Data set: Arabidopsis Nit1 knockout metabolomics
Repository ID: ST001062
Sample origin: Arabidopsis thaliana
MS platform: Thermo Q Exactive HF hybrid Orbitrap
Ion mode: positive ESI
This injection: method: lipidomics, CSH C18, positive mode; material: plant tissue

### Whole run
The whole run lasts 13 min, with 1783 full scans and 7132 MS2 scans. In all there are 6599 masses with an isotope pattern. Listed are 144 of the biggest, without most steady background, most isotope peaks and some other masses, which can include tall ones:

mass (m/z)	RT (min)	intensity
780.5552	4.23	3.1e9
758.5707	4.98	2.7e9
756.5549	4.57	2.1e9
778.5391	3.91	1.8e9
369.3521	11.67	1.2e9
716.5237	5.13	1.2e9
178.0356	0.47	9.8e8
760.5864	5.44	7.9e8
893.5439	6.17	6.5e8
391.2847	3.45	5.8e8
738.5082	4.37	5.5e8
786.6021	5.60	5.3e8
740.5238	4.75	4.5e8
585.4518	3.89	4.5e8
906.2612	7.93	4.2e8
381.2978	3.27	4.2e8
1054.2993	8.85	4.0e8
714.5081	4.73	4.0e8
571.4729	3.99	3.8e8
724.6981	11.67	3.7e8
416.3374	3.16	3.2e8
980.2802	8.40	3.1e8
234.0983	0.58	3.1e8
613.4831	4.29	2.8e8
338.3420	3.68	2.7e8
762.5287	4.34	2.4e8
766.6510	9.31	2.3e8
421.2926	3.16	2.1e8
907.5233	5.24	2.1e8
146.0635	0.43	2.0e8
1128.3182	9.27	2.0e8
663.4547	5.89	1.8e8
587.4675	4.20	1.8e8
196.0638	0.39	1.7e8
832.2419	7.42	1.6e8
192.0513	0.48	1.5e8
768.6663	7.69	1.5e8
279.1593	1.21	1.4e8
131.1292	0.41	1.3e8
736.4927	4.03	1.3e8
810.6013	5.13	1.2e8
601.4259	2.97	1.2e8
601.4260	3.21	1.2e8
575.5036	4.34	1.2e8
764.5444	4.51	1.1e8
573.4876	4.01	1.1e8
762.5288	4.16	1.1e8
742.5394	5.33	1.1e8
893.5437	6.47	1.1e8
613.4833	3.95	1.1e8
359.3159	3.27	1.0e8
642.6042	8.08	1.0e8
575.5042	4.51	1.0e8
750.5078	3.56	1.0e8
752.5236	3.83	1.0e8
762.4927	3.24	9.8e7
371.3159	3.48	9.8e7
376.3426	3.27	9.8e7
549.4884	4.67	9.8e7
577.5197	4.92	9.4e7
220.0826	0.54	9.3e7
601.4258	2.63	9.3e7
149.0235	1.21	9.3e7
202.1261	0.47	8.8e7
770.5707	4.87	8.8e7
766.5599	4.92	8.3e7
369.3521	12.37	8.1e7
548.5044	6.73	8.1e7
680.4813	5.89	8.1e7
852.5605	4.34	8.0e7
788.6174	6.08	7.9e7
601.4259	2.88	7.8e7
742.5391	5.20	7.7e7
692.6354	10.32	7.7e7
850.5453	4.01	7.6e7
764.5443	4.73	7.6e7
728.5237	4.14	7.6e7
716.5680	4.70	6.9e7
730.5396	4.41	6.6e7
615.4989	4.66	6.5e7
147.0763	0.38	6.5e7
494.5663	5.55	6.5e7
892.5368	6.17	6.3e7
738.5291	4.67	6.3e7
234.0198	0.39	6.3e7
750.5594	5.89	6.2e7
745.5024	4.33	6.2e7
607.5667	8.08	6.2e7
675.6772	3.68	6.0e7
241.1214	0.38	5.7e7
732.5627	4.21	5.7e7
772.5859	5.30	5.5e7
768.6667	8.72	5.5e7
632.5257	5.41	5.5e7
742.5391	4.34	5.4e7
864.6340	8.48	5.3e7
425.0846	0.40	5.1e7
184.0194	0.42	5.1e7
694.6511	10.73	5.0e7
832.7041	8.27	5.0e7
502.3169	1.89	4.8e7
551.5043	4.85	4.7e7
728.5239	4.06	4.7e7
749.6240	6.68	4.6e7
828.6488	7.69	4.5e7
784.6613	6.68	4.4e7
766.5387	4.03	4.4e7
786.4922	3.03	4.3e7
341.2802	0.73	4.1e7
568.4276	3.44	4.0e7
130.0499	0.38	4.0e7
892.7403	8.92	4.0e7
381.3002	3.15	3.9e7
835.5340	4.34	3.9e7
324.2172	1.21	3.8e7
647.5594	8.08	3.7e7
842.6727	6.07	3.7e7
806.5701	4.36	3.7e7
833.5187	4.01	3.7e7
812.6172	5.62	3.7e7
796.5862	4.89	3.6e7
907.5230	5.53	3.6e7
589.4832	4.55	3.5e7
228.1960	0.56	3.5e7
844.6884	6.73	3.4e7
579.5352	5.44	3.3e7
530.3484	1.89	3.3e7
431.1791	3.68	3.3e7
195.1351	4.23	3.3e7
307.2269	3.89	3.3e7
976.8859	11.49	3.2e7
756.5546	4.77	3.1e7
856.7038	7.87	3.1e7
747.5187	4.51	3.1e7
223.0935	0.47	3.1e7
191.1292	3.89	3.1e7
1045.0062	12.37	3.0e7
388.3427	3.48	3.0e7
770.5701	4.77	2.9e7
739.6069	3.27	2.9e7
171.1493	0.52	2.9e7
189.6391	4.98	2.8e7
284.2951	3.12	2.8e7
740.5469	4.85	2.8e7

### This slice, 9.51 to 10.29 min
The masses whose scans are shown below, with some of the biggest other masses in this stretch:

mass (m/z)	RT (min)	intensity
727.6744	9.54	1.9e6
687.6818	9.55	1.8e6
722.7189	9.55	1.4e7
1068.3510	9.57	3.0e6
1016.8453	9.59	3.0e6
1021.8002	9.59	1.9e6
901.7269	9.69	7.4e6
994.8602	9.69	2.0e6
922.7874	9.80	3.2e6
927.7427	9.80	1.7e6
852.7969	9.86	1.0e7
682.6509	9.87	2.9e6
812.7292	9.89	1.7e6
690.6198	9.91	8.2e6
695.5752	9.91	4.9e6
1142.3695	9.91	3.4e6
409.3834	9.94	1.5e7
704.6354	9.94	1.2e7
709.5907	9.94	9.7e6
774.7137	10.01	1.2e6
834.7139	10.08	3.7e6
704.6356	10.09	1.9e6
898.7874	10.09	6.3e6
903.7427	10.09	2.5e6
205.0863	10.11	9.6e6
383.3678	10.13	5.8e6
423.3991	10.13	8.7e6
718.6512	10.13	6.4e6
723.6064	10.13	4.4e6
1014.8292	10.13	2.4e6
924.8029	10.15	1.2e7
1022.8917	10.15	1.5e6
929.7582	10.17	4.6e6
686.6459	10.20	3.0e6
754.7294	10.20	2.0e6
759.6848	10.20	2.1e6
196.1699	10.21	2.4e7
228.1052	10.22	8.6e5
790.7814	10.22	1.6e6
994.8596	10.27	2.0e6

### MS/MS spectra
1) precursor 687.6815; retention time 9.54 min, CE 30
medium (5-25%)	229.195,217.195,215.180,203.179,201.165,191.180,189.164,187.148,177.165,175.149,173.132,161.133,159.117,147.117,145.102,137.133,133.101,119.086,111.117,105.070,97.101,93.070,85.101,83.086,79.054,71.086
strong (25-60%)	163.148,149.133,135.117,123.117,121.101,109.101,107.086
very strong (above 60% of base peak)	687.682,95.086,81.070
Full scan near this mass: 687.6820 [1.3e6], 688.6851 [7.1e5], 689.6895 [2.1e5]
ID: Formula C50H86 ([M+H]+), rings plus double bonds: 8. No structure assigned.
Peak assignments:
71.086: C5H11+
79.054: C6H7+
81.070: C6H9+
83.086: C6H11+
85.101: C6H13+
93.070: C7H9+
95.086: C7H11+
97.101: C7H13+
105.070: C8H9+
107.086: C8H11+
109.101: C8H13+
111.117: C8H15+
119.086: C9H11+
121.101: C9H13+
123.117: C9H15+
133.101: C10H13+
135.117: C10H15+
137.133: C10H17+
145.102: C11H13+
147.117: C11H15+
149.133: C11H17+
159.117: C12H15+
161.133: C12H17+
163.148: C12H19+
173.132: C13H17+
175.149: C13H19+
177.165: C13H21+
187.148: C14H19+
189.164: C14H21+
191.180: C14H23+
201.165: C15H21+
203.179: C15H23+
215.180: C16H23+
217.195: C16H25+
229.195: C17H25+
687.682: C50H87+ (precursor)

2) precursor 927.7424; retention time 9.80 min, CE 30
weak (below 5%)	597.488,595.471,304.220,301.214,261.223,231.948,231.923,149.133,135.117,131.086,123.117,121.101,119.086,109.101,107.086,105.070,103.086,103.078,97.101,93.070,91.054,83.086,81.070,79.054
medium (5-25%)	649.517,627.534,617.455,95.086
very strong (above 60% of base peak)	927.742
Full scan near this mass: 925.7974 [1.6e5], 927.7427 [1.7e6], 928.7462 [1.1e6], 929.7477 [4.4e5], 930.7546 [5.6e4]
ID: Best ion formula, uncertain: C59H100NaO6+.
Peak assignments:
79.054: C6H7+
81.070: C6H9+
83.086: C6H11+
91.054: C7H7+
93.070: C7H9+
95.086: C7H11+
97.101: C7H13+
105.070: C8H9+
107.086: C8H11+
109.101: C8H13+
119.086: C9H11+
121.101: C9H13+
123.117: C9H15+
131.086: C10H11+
135.117: C10H15+
149.133: C11H17+
261.223: C18H29O+
301.214: C18H30NaO2+
595.471: C37H64NaO4+
597.488: C39H65O4+
617.455: C39H62NaO4+
649.517: C41H70NaO4+
927.742: C59H100NaO6+ (precursor)

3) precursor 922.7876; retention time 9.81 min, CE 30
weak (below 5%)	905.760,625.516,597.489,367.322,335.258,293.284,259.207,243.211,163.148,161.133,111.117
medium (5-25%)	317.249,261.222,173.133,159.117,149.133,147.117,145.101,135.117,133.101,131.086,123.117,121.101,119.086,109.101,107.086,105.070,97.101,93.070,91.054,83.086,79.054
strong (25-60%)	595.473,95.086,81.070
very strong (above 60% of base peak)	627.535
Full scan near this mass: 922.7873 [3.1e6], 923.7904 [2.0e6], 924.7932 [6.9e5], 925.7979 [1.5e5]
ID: Level 3: TG 56:7 | C59H100O6 | [M+NH4]+. Sum composition; the individual chains are not resolved.
Peak assignments:
79.054: C6H7+
81.070: C6H9+
83.086: C6H11+
91.054: C7H7+
93.070: C7H9+
95.086: C7H11+
97.101: C7H13+
105.070: C8H9+
107.086: C8H11+
109.101: C8H13+
119.086: C9H11+
121.101: C9H13+
123.117: C9H15+
131.086: C10H11+
133.101: C10H13+
135.117: C10H15+
145.101: C11H13+
147.117: C11H15+
149.133: C11H17+
159.117: C12H15+
161.133: C12H17+
163.148: C12H19+
173.133: C13H17+
243.211: C18H27+
261.222: C18H29O+
293.284: C20H37O+
317.249: C21H33O2+
335.258: C21H35O3+
595.473: C39H63O4+
627.535: C41H71O4+
905.760: C59H101O6+

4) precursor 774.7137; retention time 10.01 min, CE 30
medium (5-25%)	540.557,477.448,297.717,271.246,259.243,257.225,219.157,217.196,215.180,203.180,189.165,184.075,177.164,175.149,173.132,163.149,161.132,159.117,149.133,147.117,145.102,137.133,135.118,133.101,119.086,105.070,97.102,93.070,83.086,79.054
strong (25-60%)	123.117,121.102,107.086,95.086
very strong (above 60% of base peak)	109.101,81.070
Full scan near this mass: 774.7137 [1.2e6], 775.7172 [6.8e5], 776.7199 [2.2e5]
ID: Likely formula C53H88O2 ([M+NH4]+, ion C53H92NO2+). Estimated probability 0.92.
Peak assignments:
79.054: C6H7+
81.070: C6H9+
83.086: C6H11+
93.070: C7H9+
95.086: C7H11+
97.102: C7H13+
105.070: C8H9+
107.086: C8H11+
109.101: C8H13+
119.086: C9H11+
121.102: C9H13+
123.117: C9H15+
133.101: C10H13+
135.118: C10H15+
137.133: C10H17+
145.102: C11H13+
147.117: C11H15+
149.133: C11H17+
159.117: C12H15+
161.132: C12H17+
163.149: C12H19+
173.132: C13H17+
175.149: C13H19+
177.164: C13H21+
184.075: C12H10NO+
189.165: C14H21+
203.180: C15H23+
215.180: C16H23+
217.196: C16H25+

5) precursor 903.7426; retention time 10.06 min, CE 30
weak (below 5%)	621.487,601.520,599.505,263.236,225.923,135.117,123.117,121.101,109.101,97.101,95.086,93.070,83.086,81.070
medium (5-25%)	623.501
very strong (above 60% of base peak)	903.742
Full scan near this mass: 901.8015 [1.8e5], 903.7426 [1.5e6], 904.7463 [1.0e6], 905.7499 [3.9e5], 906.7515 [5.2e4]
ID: Likely formula C57H100O6 ([M+Na]+, ion C57H100NaO6+). Estimated probability 0.92.
Peak assignments:
81.070: C6H9+
83.086: C6H11+
93.070: C7H9+
95.086: C7H11+
97.101: C7H13+
109.101: C8H13+
121.101: C9H13+
123.117: C9H15+
135.117: C10H15+
263.236: C16H32NaO+
599.505: C39H67O4+
601.520: C39H69O4+
623.501: C39H68NaO4+
903.742: C57H100NaO6+ (precursor)

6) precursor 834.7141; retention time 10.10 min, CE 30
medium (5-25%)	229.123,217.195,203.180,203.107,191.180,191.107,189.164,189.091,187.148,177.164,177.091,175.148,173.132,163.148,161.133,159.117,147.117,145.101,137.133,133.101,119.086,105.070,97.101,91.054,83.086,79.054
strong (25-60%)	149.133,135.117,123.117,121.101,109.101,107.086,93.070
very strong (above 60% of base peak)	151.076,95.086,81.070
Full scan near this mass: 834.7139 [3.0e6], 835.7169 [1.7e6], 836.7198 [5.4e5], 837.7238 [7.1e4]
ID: Small ions: 173.132 C13H17+, 163.148 C12H19+, 161.133 C12H17+, 159.117 C12H15+, 151.076 C9H11O2+, 149.133 C11H17+, 147.117 C11H15+, 145.101 C11H13+, 137.133 C10H17+, 135.117 C10H15+, 133.101 C10H13+, 123.117 C9H15+, 121.101 C9H13+, 119.086 C9H11+, 109.101 C8H13+, 107.086 C8H11+, 105.070 C8H9+, 97.101 C7H13+, 95.086 C7H11+, 93.070 C7H9+, 91.054 C7H7+, 83.086 C6H11+, 81.070 C6H9+, 79.054 C6H7+. No confident formula. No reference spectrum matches.

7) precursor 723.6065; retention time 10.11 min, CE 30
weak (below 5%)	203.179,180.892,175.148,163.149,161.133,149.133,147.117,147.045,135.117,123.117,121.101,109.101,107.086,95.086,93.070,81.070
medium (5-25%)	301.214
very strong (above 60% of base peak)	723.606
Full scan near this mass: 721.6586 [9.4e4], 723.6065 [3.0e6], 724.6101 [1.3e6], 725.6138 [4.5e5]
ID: Likely formula C49H80O2 ([M+Na]+, ion C49H80NaO2+). Estimated probability 0.86.
Peak assignments:
81.070: C6H9+
93.070: C7H9+
95.086: C7H11+
107.086: C8H11+
109.101: C8H13+
121.101: C9H13+
123.117: C9H15+
135.117: C10H15+
147.117: C11H15+
149.133: C11H17+
163.149: C12H19+
203.179: C15H23+
301.214: C18H30NaO2+
723.606: C49H80NaO2+ (precursor)

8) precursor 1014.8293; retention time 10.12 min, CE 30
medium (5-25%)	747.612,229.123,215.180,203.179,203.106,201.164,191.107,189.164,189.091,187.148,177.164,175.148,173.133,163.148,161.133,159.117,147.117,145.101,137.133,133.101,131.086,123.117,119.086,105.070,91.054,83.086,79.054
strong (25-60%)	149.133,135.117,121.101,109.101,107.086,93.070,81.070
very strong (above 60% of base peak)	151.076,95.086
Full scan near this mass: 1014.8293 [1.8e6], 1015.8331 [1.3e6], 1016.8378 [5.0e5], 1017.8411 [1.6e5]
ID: Small ions: 173.133 C13H17+, 163.148 C12H19+, 161.133 C12H17+, 159.117 C12H15+, 151.076 C9H11O2+, 149.133 C11H17+, 147.117 C11H15+, 145.101 C11H13+, 137.133 C10H17+, 135.117 C10H15+, 133.101 C10H13+, 131.086 C10H11+, 123.117 C9H15+, 121.101 C9H13+, 119.086 C9H11+, 109.101 C8H13+, 107.086 C8H11+, 105.070 C8H9+, 95.086 C7H11+, 93.070 C7H9+, 91.054 C7H7+, 83.086 C6H11+, 81.070 C6H9+, 79.054 C6H7+. No confident formula. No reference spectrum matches.

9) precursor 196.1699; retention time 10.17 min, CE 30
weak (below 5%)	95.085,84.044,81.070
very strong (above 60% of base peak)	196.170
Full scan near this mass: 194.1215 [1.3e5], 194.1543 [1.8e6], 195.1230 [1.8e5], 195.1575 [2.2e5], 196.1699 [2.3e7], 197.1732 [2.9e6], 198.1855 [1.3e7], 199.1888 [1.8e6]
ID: Ion formula C12H22NO+; adduct and structure open. Estimated probability 1.00.
Peak assignments:
81.070: C6H9+
84.044: C4H6NO+
95.085: C7H11+
196.170: C12H22NO+ (precursor)

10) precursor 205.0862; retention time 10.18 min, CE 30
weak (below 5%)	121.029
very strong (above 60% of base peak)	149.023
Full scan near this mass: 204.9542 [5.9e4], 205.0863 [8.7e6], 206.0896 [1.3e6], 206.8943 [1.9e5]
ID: Ion formula C12H13O3+; adduct and structure open. Estimated probability 0.97.
Possible structures (probability):
4-acetyl-2-prop-2-enoxybenzaldehyde, C=CCOc1cc(C(C)=O)ccc1C=O as [M+H]+: 0.06
Monobutyl phthalate, CCCCOC(=O)c1ccccc1C(=O)O as [M+H-H2O]+: 0.04
none of these: 0.90
Peak assignments:
149.023: C8H5O3+

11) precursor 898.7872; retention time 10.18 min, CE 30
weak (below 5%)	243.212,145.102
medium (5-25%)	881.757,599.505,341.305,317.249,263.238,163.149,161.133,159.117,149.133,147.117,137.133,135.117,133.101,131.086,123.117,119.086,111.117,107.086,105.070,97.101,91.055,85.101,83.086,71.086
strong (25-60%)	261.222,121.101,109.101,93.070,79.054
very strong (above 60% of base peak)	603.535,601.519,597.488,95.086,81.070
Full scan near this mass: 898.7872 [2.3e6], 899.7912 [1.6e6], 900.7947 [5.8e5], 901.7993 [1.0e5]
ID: Elutes with scan 5, and the two masses fit one molecule, C57H100O6, as [M+Na]+ there and [M+NH4]+ here. [M+NH4]+ of TG 54:5, C57H100O6 (rule-based lipid annotation).
Peak assignments:
71.086: C5H11+
79.054: C6H7+
81.070: C6H9+
83.086: C6H11+
85.101: C6H13+
91.055: C7H7+
93.070: C7H9+
95.086: C7H11+
97.101: C7H13+
105.070: C8H9+
107.086: C8H11+
109.101: C8H13+
111.117: C8H15+
119.086: C9H11+
121.101: C9H13+
123.117: C9H15+
131.086: C10H11+
133.101: C10H13+
135.117: C10H15+
137.133: C10H17+
145.102: C11H13+
147.117: C11H15+
149.133: C11H17+
159.117: C12H15+
161.133: C12H17+
163.149: C12H19+
261.222: C18H29O+
263.238: C18H31O+
341.305: C21H41O3+
597.488: C39H65O4+
599.505: C39H67O4+
601.519: C39H69O4+
603.535: C39H71O4+

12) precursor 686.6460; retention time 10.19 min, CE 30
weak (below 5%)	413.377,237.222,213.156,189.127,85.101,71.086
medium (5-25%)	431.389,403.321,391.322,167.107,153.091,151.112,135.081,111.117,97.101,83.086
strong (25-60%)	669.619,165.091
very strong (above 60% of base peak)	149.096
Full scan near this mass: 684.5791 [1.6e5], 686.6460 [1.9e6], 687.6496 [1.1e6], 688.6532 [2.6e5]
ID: Tentatively CCCCCCCCCCCCCCCC(=O)Oc1c(C)c(C)c2c(c1C)CCC(C)(CCCC(C)CCCC(C)CCCC(C)C)O2 or a related isomer (C45H80O3, [M+NH4]+). Estimated probability 0.68.
Peak assignments:
71.086: C5H11+
83.086: C6H11+
97.101: C7H13+
111.117: C8H15+
135.081: C9H11O+
149.096: C10H13O+
151.112: C10H15O+
153.091: C9H13O2+
165.091: C10H13O2+
167.107: C10H15O2+
391.322: C25H43O3+
403.321: C26H43O3+
431.389: C29H51O2+
669.619: C45H81O3+

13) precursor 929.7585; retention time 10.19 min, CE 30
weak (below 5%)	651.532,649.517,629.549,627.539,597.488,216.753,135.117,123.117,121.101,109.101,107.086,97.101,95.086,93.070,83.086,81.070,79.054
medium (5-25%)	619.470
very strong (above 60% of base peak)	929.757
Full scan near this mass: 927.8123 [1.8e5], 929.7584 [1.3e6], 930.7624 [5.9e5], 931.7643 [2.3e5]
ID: Best ion formula, uncertain: C59H102NaO6+.
Peak assignments:
79.054: C6H7+
81.070: C6H9+
83.086: C6H11+
93.070: C7H9+
95.086: C7H11+
97.101: C7H13+
107.086: C8H11+
109.101: C8H13+
121.101: C9H13+
123.117: C9H15+
135.117: C10H15+
597.488: C39H65O4+
619.470: C39H64NaO4+
629.549: C39H74NaO4+
649.517: C41H70NaO4+
651.532: C41H72NaO4+
929.757: C59H102NaO6+ (precursor)

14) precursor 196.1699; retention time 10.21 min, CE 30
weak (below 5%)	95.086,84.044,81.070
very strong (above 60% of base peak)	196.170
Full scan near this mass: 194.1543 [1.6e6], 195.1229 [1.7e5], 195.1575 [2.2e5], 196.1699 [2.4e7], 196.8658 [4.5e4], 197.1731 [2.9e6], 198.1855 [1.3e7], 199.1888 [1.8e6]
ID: Ion formula C12H22NO+; adduct and structure open. Estimated probability 1.00.
Peak assignments:
81.070: C6H9+
84.044: C4H6NO+
95.086: C7H11+
196.170: C12H22NO+ (precursor)

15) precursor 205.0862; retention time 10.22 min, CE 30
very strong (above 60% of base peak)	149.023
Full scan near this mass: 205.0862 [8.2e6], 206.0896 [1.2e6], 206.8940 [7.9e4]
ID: Ion formula C12H13O3+; adduct and structure open. Estimated probability 0.97.
Possible structures (probability):
4-acetyl-2-prop-2-enoxybenzaldehyde, C=CCOc1cc(C(C)=O)ccc1C=O as [M+H]+: 0.06
Monobutyl phthalate, CCCCOC(=O)c1ccccc1C(=O)O as [M+H-H2O]+: 0.04
none of these: 0.90
Peak assignments:
149.023: C8H5O3+

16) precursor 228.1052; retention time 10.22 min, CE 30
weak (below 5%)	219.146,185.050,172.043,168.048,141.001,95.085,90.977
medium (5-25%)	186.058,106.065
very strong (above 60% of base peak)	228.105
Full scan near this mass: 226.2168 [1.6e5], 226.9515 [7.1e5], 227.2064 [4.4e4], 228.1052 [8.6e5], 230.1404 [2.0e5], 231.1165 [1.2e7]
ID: Losses from the precursor: C3H6 to 186.058. Formula candidates: C11H18NO2S+ 0.76. If right, neutral C11H17NO2S, [M+H]+. Under C11H18NO2S+: fragments: 186.058 C8H12NO2S+, 172.043 C7H10NO2S+, 168.048 C8H10NOS+, 141.001 C6H5O2S+, 106.065 C7H8N+, 95.085 C7H11+. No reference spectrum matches.

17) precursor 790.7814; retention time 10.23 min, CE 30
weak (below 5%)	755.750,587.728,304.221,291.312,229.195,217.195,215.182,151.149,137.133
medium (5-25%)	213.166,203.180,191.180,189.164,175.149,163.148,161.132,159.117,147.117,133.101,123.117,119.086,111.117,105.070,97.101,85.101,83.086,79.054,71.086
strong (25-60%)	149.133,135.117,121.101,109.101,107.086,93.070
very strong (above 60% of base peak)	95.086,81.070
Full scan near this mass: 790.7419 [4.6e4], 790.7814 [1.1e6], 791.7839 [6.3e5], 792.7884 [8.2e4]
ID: Best ion formula, uncertain: C55H100NO+. Estimated probability 0.58.
Peak assignments:
71.086: C5H11+
79.054: C6H7+
81.070: C6H9+
83.086: C6H11+
85.101: C6H13+
93.070: C7H9+
95.086: C7H11+
97.101: C7H13+
105.070: C8H9+
107.086: C8H11+
109.101: C8H13+
111.117: C8H15+
119.086: C9H11+
121.101: C9H13+
123.117: C9H15+
133.101: C10H13+
135.117: C10H15+
137.133: C10H17+
147.117: C11H15+
149.133: C11H17+
159.117: C12H15+
161.132: C12H17+
163.148: C12H19+
175.149: C13H19+
189.164: C14H21+
191.180: C14H23+
203.180: C15H23+
217.195: C16H25+

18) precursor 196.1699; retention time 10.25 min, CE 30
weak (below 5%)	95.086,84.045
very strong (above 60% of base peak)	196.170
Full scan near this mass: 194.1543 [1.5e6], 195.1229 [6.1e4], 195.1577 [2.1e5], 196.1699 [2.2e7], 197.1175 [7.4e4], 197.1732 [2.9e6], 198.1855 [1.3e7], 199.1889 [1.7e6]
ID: Ion formula C12H22NO+; adduct and structure open. Estimated probability 0.99.
Peak assignments:
84.045: C4H6NO+
95.086: C7H11+
196.170: C12H22NO+ (precursor)

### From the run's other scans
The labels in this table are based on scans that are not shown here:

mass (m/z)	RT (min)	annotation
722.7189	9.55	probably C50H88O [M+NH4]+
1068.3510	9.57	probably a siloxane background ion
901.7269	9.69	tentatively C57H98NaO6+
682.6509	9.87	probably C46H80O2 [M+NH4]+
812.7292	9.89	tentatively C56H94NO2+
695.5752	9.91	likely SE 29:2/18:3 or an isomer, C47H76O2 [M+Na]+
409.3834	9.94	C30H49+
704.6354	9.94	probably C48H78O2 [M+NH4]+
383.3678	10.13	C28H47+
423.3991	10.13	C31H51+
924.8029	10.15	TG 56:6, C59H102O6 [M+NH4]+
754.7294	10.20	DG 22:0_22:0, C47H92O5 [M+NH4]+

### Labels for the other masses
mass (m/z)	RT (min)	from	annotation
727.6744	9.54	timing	probably [M+Na]+ of the molecule that gives 722.7189 (C50H88O)
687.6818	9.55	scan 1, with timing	probably [M+H-H2O]+ of the molecule that gives 722.7189 (C50H88O)
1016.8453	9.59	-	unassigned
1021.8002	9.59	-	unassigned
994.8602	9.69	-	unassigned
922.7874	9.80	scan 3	TG 56:7, C59H100O6 [M+NH4]+
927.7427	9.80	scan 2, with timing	probably [M+Na]+ of the molecule that gives 922.7874 (TG 56:7)
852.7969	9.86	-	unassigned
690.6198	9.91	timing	probably [M+NH4]+ of the molecule that gives 695.5752 (likely SE 29:2/18:3 or an isomer)
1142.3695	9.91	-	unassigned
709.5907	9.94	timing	probably [M+Na]+ of the molecule that gives 704.6354 (C48H78O2)
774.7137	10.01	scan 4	probably C53H88O2 [M+NH4]+
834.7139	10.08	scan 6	unassigned
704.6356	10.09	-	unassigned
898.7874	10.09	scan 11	TG 54:5, C57H100O6 [M+NH4]+
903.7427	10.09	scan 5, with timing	probably [M+Na]+ of the molecule that gives 898.7874 (TG 54:5)
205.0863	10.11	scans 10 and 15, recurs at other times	C12H13O3+ (perhaps background, or a peak's tail)
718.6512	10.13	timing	probably [M+NH4]+ of the molecule that gives 723.6064 (C49H80O2)
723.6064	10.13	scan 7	probably C49H80O2 [M+Na]+
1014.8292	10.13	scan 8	unassigned
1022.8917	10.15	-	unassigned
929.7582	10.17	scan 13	tentatively C59H102NaO6+
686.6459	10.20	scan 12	tentatively CCCCCCCCCCCCCCCC(=O)Oc1c(C)c(C)c2c(c1C)CCC(C)(CCCC(C)CCCC(C)CCCC(C)C)O2 or an isomer, C45H80O3 [M+NH4]+
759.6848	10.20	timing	probably [M+Na]+ of the molecule that gives 754.7294 (DG 22:0_22:0)
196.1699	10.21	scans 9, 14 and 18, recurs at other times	C12H22NO+ (perhaps background, or a peak's tail)
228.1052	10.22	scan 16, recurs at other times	unassigned (perhaps background, or a peak's tail)
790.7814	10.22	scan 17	tentatively C55H100NO+
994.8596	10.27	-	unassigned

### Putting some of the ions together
- At 9.55 min, 3 masses probably come from one molecule, C50H88O: 722.7189 [M+NH4]+, 727.6744 [M+Na]+ and 687.6818 [M+H-H2O]+.
- At 9.80 min, 2 masses probably come from one molecule, TG 56:7 (C59H100O6): 922.7874 [M+NH4]+ and 927.7427 [M+Na]+.
- At 9.91 min, 2 masses probably come from one molecule, likely SE 29:2/18:3 or an isomer (C47H76O2): 695.5752 [M+Na]+ and 690.6198 [M+NH4]+.
- At 9.94 min, 2 masses probably come from one molecule, C48H78O2: 704.6354 [M+NH4]+ and 709.5907 [M+Na]+.
- At 10.09 min, 2 masses probably come from one molecule, TG 54:5 (C57H100O6): 898.7874 [M+NH4]+ and 903.7427 [M+Na]+.
- At 10.13 min, 2 masses probably come from one molecule, C49H80O2: 723.6064 [M+Na]+ and 718.6512 [M+NH4]+.
- At 10.20 min, 2 masses probably come from one molecule, DG 22:0_22:0 (C47H92O5): 754.7294 [M+NH4]+ and 759.6848 [M+Na]+.